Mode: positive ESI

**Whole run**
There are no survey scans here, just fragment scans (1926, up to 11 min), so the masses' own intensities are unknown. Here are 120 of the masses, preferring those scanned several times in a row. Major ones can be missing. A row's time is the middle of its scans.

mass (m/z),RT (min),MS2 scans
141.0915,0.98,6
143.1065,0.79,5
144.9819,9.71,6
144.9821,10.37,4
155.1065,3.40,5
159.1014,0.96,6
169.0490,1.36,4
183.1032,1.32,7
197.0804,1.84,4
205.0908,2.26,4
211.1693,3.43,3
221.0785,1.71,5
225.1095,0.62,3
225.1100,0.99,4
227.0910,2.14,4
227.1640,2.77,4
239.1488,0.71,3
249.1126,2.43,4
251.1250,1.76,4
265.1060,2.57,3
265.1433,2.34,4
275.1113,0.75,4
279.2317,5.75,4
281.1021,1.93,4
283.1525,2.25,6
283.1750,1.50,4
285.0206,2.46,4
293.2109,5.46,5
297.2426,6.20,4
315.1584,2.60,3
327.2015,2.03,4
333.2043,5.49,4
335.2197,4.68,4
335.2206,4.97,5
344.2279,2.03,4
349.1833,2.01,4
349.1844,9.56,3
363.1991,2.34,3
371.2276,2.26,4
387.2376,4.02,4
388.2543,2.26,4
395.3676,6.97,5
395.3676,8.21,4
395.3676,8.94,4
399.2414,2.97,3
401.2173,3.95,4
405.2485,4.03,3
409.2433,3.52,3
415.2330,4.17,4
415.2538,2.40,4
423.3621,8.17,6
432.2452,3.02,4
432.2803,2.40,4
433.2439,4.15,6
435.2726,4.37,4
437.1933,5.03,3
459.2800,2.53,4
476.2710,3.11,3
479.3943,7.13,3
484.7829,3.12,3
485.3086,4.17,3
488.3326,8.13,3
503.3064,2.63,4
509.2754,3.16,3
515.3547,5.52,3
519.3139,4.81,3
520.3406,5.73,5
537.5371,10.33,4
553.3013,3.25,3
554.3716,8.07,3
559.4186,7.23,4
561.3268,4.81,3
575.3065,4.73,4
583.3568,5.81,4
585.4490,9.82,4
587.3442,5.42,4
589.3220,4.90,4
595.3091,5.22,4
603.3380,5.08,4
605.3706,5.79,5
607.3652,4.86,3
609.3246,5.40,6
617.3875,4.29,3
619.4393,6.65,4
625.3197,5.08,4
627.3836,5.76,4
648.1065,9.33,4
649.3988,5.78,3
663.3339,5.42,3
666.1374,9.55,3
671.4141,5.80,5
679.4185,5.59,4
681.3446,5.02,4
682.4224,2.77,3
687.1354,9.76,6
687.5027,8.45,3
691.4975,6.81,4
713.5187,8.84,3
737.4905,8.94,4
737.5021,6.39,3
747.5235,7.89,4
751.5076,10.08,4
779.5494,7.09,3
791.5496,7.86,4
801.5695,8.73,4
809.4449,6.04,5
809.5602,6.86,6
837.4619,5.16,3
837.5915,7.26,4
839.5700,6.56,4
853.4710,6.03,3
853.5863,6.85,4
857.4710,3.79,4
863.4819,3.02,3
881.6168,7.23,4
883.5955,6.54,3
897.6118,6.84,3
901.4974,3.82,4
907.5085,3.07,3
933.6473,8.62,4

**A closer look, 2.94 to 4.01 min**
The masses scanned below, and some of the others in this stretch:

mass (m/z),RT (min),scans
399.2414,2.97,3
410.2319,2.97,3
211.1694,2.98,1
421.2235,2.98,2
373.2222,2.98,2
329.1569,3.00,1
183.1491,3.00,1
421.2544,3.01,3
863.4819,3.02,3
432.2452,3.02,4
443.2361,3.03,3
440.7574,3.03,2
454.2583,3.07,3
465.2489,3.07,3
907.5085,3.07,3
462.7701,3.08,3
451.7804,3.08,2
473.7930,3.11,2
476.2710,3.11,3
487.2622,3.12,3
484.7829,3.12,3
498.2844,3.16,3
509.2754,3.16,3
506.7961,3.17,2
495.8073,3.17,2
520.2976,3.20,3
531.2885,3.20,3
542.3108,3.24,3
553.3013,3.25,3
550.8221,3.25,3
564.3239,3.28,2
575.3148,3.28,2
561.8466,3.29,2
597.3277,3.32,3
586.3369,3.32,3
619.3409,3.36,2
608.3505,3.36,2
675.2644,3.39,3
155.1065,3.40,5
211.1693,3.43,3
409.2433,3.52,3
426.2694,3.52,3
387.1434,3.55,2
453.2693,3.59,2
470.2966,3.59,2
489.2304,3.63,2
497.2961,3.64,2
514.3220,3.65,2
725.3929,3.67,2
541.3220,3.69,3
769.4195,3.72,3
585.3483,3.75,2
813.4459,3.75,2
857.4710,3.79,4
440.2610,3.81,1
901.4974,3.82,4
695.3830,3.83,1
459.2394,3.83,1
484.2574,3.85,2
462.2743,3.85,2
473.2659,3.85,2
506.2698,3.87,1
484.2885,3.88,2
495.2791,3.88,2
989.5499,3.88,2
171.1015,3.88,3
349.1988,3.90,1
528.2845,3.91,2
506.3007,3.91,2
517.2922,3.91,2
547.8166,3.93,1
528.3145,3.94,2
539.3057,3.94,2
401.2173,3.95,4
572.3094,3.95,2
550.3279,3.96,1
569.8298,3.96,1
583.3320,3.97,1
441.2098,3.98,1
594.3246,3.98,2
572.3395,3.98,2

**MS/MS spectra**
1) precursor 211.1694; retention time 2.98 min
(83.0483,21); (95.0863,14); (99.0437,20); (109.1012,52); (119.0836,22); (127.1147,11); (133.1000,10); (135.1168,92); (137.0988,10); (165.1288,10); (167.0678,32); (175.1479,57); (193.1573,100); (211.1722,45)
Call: Composition C13H23O2+; not identified further. A better scan would help confirm this. (p = 0.97).
Peak assignments:
83.0483 C5H7O+ (C8H16O lost)
95.0863 C7H11+ (C6H12O2 lost)
99.0437 C5H7O2+ (C8H16 lost)
109.1012 C8H13+ (C5H10O2 lost)
135.1168 C10H15+ (C3H8O2 lost)
175.1479 C13H19+ (2 H2O lost)

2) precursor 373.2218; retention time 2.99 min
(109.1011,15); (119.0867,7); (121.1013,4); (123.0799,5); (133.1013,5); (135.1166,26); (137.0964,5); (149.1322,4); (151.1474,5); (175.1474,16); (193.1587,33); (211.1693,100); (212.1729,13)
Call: [M+H]+ of C19H32O7; a weak lead is CC1=C(CCC(C)OC2OC(CO)C(O)C(O)C2O)C(C)(C)CC(=O)C1 or something close to it. (p = 0.56).
Peak assignments:
109.1011 C8H13+
123.0799 C8H11O+
133.1013 C10H13+
135.1166 C10H15+
137.0964 C9H13O+
151.1474 C11H19+
175.1474 C13H19+ (C6H14O7 lost)
193.1587 C13H21O+ (C6H12O6 lost)
211.1693 C13H23O2+ (C6H10O5 lost)

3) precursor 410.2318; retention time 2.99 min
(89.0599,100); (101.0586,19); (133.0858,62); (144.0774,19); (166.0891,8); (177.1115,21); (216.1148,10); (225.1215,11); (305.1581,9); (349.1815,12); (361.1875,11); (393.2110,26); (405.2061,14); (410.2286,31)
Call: Small ions: 133.0858 C6H13O3+, 89.0599 C4H9O2+. Possible markers: 133.0858 (polyethylene glycol unit), 89.0599 (polyethylene glycol unit).

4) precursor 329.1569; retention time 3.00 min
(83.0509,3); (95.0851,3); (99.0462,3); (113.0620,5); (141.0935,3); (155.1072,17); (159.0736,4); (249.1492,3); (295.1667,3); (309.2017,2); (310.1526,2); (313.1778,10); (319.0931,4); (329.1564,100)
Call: Small ions: 155.1072 C9H15O2+, 95.0851 C7H11+.

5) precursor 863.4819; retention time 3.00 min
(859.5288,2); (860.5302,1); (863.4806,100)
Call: Tentative composition C37H76NaO20+. Another ion of the same compound would help confirm this.

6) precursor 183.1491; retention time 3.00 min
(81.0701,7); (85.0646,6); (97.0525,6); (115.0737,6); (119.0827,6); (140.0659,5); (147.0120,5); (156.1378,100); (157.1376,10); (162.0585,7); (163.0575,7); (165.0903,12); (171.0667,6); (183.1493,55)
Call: Tentative composition C10H19N2O+. (p = 0.59).
Peak assignments:
81.0701 C6H9+ (C4H10N2O lost)
85.0646 C5H9O+ (C5H10N2 lost)
156.1378 C9H18NO+ (HCN lost)
183.1493 C10H19N2O+ precursor

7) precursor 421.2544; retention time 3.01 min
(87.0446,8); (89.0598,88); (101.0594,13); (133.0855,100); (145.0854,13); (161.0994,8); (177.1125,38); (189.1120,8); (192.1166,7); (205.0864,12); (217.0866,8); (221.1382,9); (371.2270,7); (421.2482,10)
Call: Small ions: 101.0594 C5H9O2+, 89.0598 C4H9O2+, 87.0446 C4H7O2+. Possible markers: 89.0598 (polyethylene glycol unit). Candidate ion formulas, none certain: C19H37N2O8+ 0.49.

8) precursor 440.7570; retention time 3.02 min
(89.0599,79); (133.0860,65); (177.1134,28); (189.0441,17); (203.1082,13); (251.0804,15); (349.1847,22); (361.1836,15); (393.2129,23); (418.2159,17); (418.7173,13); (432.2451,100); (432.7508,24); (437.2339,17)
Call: Small ions: 133.0860 C6H13O3+, 89.0599 C4H9O2+. Possible markers: 133.0860 (polyethylene glycol unit), 89.0599 (polyethylene glycol unit).

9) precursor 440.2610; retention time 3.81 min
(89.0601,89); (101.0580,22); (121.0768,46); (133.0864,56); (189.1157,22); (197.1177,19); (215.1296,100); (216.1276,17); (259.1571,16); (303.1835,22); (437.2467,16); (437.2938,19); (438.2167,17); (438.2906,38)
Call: Small ions: 133.0864 C6H13O3+, 89.0601 C4H9O2+. Possible markers: 133.0864 (polyethylene glycol unit), 89.0601 (polyethylene glycol unit).

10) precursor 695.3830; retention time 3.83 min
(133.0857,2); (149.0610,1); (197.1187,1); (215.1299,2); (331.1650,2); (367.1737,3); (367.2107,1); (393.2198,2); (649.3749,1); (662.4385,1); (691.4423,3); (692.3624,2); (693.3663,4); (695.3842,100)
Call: Composition C31H60NaO15+; not identified further. Another ion of the same compound would help confirm this.

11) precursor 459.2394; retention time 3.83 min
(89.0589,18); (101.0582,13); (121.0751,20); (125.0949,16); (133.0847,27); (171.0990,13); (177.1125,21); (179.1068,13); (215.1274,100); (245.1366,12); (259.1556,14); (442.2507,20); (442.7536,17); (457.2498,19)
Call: Tentative composition C26H35O7+. A better scan would help confirm this.

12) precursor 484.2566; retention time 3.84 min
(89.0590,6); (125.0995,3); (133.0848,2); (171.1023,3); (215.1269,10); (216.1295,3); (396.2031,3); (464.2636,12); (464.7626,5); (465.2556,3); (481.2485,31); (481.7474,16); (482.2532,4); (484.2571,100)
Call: Small ions: 89.0590 C4H9O2+. Possible markers: 89.0590 (polyethylene glycol unit).

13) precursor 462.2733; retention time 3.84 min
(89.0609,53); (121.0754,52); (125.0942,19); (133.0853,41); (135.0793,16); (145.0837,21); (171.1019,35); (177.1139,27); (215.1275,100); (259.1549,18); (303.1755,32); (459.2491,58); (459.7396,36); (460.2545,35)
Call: Small ions: 171.1019 C9H15O3+, 121.0754 C7H9N2+.

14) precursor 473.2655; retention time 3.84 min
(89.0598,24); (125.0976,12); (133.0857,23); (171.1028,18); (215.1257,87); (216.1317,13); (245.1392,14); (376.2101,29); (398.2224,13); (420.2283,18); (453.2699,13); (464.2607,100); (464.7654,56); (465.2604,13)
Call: Small ions: 133.0857 C6H13O3+, 89.0598 C4H9O2+. Possible markers: 133.0857 (polyethylene glycol unit), 89.0598 (polyethylene glycol unit).

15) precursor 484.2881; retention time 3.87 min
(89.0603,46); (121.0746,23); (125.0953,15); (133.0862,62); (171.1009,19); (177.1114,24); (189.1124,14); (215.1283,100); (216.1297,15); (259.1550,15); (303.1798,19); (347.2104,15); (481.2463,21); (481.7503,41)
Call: Tentative composition C25H42NO8+. A better scan would help confirm this. (p = 0.74).
Peak assignments:
89.0603 C4H9O2+
125.0953 C8H13O+
133.0862 C6H13O3+
171.1009 C9H15O3+
177.1114 C8H17O4+
189.1124 C9H17O4+
215.1283 C11H19O4+
303.1798 C15H27O6+ (C10H15NO2 lost)
347.2104 C20H29NO4+•

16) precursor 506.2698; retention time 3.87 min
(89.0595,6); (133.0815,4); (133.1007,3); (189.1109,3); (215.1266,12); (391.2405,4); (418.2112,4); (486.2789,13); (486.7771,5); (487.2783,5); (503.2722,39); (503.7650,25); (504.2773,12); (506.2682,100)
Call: Small ions: 133.1007 C10H13+, 89.0595 C4H9O2+.

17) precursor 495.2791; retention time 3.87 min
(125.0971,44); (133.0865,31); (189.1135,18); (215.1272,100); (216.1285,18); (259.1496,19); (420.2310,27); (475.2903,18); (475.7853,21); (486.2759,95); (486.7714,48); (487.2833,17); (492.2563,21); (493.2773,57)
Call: Tentative composition C23H43O11+. A better scan would help confirm this. Some main peaks are unassigned, so the spectrum may be mixed.

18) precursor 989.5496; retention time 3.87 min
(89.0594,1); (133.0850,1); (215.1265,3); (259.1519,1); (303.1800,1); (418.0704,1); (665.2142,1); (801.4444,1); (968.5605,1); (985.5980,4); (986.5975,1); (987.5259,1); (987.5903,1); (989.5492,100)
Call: Tentative composition C46H85O22+. Another ion of the same compound would help confirm this.

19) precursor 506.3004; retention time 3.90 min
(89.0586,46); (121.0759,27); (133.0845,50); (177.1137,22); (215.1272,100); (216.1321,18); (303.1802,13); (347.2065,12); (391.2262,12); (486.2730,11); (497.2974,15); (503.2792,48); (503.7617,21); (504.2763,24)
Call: Small ions: 121.0759 C7H9N2+.

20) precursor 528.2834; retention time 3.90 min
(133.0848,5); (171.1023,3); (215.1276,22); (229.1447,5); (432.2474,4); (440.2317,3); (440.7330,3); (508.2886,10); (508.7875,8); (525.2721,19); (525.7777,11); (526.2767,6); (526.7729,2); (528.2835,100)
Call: No confident match or formula.

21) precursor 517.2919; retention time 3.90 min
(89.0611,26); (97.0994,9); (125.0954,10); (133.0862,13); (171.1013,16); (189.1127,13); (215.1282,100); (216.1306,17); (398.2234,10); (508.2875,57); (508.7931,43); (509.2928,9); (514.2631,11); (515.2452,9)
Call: Small ions: 171.1013 C9H15O3+, 133.0862 C6H13O3+.

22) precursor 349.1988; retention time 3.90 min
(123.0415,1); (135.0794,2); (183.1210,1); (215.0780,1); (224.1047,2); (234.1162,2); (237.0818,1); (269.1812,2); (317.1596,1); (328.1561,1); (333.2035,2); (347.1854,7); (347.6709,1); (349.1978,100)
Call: Tentative composition C18H30NaO5+. A better scan would help confirm this.

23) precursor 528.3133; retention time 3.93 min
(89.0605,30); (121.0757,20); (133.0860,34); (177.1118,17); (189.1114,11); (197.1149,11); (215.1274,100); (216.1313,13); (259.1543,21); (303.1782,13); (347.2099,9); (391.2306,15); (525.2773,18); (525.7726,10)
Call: Small ions: 133.0860 C6H13O3+, 121.0757 C7H9N2+. Possible markers: 133.0860 (polyethylene glycol unit).

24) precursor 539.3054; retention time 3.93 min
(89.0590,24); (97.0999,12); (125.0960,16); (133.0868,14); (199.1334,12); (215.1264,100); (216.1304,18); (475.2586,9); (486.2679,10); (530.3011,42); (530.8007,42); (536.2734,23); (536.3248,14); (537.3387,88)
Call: Small ions: 125.0960 C8H13O+, 89.0590 C4H9O2+. Possible markers: 89.0590 (polyethylene glycol unit).

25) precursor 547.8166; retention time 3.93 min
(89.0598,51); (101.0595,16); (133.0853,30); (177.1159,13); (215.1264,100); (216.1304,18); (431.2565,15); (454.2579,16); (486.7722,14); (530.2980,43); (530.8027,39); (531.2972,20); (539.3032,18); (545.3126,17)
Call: Small ions: 101.0595 C5H9O2+, 89.0598 C4H9O2+. Possible markers: 89.0598 (polyethylene glycol unit).

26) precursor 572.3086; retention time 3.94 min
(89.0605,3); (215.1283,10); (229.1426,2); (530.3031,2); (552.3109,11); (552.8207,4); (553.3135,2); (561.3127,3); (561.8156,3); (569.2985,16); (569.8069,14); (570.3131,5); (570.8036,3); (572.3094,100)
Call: No confident match or formula.

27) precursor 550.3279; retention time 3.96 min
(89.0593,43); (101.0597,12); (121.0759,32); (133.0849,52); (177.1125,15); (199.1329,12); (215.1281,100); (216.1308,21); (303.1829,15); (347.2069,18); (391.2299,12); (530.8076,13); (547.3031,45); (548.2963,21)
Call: Small ions: 121.0759 C7H9N2+, 101.0597 C5H9O2+, 89.0593 C4H9O2+. Possible markers: 89.0593 (polyethylene glycol unit).

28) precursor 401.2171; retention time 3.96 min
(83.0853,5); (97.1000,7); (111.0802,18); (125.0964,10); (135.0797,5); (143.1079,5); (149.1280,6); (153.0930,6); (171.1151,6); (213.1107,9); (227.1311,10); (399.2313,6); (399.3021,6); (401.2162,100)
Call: Tentative composition C20H33O8+.

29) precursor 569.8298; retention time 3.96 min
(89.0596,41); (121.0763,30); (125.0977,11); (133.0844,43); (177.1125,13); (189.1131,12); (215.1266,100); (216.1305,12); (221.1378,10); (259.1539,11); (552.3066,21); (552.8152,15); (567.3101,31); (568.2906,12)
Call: Small ions: 121.0763 C7H9N2+, 89.0596 C4H9O2+. Possible markers: 89.0596 (polyethylene glycol unit).

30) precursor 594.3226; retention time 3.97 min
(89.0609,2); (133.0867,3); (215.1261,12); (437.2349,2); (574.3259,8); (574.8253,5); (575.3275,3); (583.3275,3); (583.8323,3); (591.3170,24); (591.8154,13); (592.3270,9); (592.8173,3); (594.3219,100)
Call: Tentative composition C24H49N3NaO12+. Another ion of the same compound would help confirm this.

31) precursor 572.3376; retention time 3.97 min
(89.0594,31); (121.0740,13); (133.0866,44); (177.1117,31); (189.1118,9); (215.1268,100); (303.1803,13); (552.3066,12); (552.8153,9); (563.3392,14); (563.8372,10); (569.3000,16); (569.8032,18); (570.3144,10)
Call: [M+H]+ of C24H49N3O12; best candidate, uncertain: [N-]=[N+]=NCCOCCOCCOCCOCCOCCOCCOCCOCCOCCOCCOCCO. A better scan would help confirm this. (p = 0.68).
Possible structures for C24H49N3O12 [M+H]+ (probability):
[N-]=[N+]=NCCOCCOCCOCCOCCOCCOCCOCCOCCOCCOCCOCCO (68%)
other (32%)
Peak assignments:
89.0594 C4H9O2+
133.0866 C6H13O3+
177.1117 C8H17O4+
189.1118 C9H17O4+
215.1268 C11H19O4+
303.1803 C15H27O6+

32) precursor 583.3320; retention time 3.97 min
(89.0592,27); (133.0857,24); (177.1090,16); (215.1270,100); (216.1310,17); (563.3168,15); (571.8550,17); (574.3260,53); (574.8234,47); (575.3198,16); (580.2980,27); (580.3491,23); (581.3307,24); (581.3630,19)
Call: Small ions: 133.0857 C6H13O3+, 89.0592 C4H9O2+. Possible markers: 133.0857 (polyethylene glycol unit), 89.0592 (polyethylene glycol unit).

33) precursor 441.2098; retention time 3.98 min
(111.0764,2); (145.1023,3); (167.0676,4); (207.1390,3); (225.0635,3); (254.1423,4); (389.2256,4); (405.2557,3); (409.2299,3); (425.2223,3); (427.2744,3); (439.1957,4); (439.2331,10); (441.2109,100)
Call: Composition C20H34NaO9+; not identified further. Another ion of the same compound would help confirm this.

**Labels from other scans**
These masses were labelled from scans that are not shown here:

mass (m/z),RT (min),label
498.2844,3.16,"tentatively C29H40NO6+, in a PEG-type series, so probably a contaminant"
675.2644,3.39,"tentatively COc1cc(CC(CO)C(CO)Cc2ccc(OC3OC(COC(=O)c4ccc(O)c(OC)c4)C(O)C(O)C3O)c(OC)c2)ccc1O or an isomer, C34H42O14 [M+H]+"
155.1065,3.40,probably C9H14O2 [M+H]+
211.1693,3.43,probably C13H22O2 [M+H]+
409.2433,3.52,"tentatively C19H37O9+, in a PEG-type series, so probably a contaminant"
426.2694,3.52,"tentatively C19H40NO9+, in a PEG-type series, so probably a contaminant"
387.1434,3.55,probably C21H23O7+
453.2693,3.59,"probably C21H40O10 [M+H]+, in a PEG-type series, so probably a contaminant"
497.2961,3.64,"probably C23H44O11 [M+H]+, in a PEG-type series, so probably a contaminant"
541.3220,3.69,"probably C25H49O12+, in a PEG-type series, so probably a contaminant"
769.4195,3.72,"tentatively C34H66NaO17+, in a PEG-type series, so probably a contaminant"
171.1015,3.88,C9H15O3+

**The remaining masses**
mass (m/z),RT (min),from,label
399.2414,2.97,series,"probably a PEG-type polymer or detergent, one of a series 44.026 Da apart in neutral mass"
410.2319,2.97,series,"probably a PEG-type polymer or detergent, one of a series 44.026 Da apart in neutral mass"
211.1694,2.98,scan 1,probably C13H23O2+
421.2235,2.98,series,"probably a PEG-type polymer or detergent, one of a series 44.026 Da apart in neutral mass"
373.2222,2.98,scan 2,"tentatively CC1=C(CCC(C)OC2OC(CO)C(O)C(O)C2O)C(C)(C)CC(=O)C1 or an isomer, C19H32O7 [M+H]+"
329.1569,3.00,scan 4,unknown
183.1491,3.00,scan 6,tentatively C10H19N2O+
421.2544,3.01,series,"probably a PEG-type polymer or detergent, one of a series 44.026 Da apart in neutral mass"
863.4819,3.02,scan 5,"tentatively C37H76NaO20+, in a PEG-type series, so probably a contaminant"
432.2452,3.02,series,"probably a PEG-type polymer or detergent, one of a series 44.026 Da apart in neutral mass"
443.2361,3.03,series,"probably a PEG-type polymer or detergent, one of a series 44.026 Da apart in neutral mass"
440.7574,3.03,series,"probably a PEG-type polymer or detergent, one of a series 44.026 Da apart in neutral mass"
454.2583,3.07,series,"probably a PEG-type polymer or detergent, one of a series 44.026 Da apart in neutral mass"
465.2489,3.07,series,"probably a PEG-type polymer or detergent, one of a series 44.026 Da apart in neutral mass"
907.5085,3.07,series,"probably a PEG-type polymer or detergent, one of a series 44.026 Da apart in neutral mass"
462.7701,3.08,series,"probably a PEG-type polymer or detergent, one of a series 44.026 Da apart in neutral mass"
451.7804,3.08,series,"probably a PEG-type polymer or detergent, one of a series 44.026 Da apart in neutral mass"
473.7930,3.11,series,"probably a PEG-type polymer or detergent, one of a series 44.026 Da apart in neutral mass"
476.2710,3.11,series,"probably a PEG-type polymer or detergent, one of a series 44.026 Da apart in neutral mass"
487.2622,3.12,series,"probably a PEG-type polymer or detergent, one of a series 44.026 Da apart in neutral mass"
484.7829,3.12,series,"probably a PEG-type polymer or detergent, one of a series 44.026 Da apart in neutral mass"
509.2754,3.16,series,"probably a PEG-type polymer or detergent, one of a series 44.026 Da apart in neutral mass"
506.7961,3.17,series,"probably a PEG-type polymer or detergent, one of a series 44.026 Da apart in neutral mass"
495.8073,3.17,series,"probably a PEG-type polymer or detergent, one of a series 44.026 Da apart in neutral mass"
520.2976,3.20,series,"probably a PEG-type polymer or detergent, one of a series 44.026 Da apart in neutral mass"
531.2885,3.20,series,"probably a PEG-type polymer or detergent, one of a series 44.026 Da apart in neutral mass"
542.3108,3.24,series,"probably a PEG-type polymer or detergent, one of a series 44.026 Da apart in neutral mass"
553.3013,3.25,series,"probably a PEG-type polymer or detergent, one of a series 44.026 Da apart in neutral mass"
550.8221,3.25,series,"probably a PEG-type polymer or detergent, one of a series 44.026 Da apart in neutral mass"
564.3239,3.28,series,"probably a PEG-type polymer or detergent, one of a series 44.026 Da apart in neutral mass"
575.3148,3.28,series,"probably a PEG-type polymer or detergent, one of a series 44.026 Da apart in neutral mass"
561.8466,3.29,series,"probably a PEG-type polymer or detergent, one of a series 44.026 Da apart in neutral mass"
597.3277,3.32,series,"probably a PEG-type polymer or detergent, one of a series 44.026 Da apart in neutral mass"
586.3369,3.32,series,"probably a PEG-type polymer or detergent, one of a series 44.026 Da apart in neutral mass"
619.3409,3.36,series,"probably a PEG-type polymer or detergent, one of a series 44.026 Da apart in neutral mass"
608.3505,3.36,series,"probably a PEG-type polymer or detergent, one of a series 44.026 Da apart in neutral mass"
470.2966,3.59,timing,"probably [M+NH4]+ of the molecule that gives 453.2693 (C21H40O10), in a PEG-type series, so probably a contaminant"
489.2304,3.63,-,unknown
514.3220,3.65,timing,"probably [M+NH4]+ of the molecule that gives 497.2961 (C23H44O11), in a PEG-type series, so probably a contaminant"
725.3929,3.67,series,"probably a PEG-type polymer or detergent, one of a series 44.026 Da apart in neutral mass"
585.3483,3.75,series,"probably a PEG-type polymer or detergent, one of a series 44.026 Da apart in neutral mass"
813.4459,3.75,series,"probably a PEG-type polymer or detergent, one of a series 44.026 Da apart in neutral mass"
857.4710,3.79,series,"probably a PEG-type polymer or detergent, one of a series 44.026 Da apart in neutral mass"
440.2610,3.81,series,"probably a PEG-type polymer or detergent, one of a series 44.026 Da apart in neutral mass"
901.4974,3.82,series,"probably a PEG-type polymer or detergent, one of a series 44.026 Da apart in neutral mass"
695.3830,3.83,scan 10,probably C31H60NaO15+
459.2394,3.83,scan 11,tentatively C26H35O7+
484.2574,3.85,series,"probably a PEG-type polymer or detergent, one of a series 44.026 Da apart in neutral mass"
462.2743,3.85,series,"probably a PEG-type polymer or detergent, one of a series 44.026 Da apart in neutral mass"
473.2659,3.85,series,"probably a PEG-type polymer or detergent, one of a series 44.026 Da apart in neutral mass"
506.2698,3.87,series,"probably a PEG-type polymer or detergent, one of a series 44.026 Da apart in neutral mass"
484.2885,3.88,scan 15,"tentatively C25H42NO8+, in a PEG-type series, so probably a contaminant"
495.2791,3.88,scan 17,"tentatively C23H43O11+ (the spectrum may be mixed), in a PEG-type series, so probably a contaminant"
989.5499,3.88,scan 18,"tentatively C46H85O22+, in a PEG-type series, so probably a contaminant"
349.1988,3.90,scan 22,tentatively C18H30NaO5+
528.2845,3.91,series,"probably a PEG-type polymer or detergent, one of a series 44.026 Da apart in neutral mass"
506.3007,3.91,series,"probably a PEG-type polymer or detergent, one of a series 44.026 Da apart in neutral mass"
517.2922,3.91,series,"probably a PEG-type polymer or detergent, one of a series 44.026 Da apart in neutral mass"
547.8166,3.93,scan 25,unknown
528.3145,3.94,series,"probably a PEG-type polymer or detergent, one of a series 44.026 Da apart in neutral mass"
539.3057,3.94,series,"probably a PEG-type polymer or detergent, one of a series 44.026 Da apart in neutral mass"
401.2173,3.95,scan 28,tentatively C20H33O8+
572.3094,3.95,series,"probably a PEG-type polymer or detergent, one of a series 44.026 Da apart in neutral mass"
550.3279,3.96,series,"probably a PEG-type polymer or detergent, one of a series 44.026 Da apart in neutral mass"
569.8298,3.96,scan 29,unknown
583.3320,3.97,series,"probably a PEG-type polymer or detergent, one of a series 44.026 Da apart in neutral mass"
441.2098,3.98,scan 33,probably C20H34NaO9+
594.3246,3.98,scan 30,tentatively C24H49N3NaO12+
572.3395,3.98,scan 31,"tentatively [N-]=[N+]=NCCOCCOCCOCCOCCOCCOCCOCCOCCOCCOCCOCCO, C24H49N3O12 [M+H]+, usually a lab contaminant"

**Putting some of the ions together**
- At 3.59 min, 2 masses probably come from one molecule, C21H40O10, in a PEG-type series, so probably a contaminant: 453.2693 [M+H]+ and 470.2966 [M+NH4]+.
- At 3.64 min, 2 masses probably come from one molecule, C23H44O11, in a PEG-type series, so probably a contaminant: 497.2961 [M+H]+ and 514.3220 [M+NH4]+.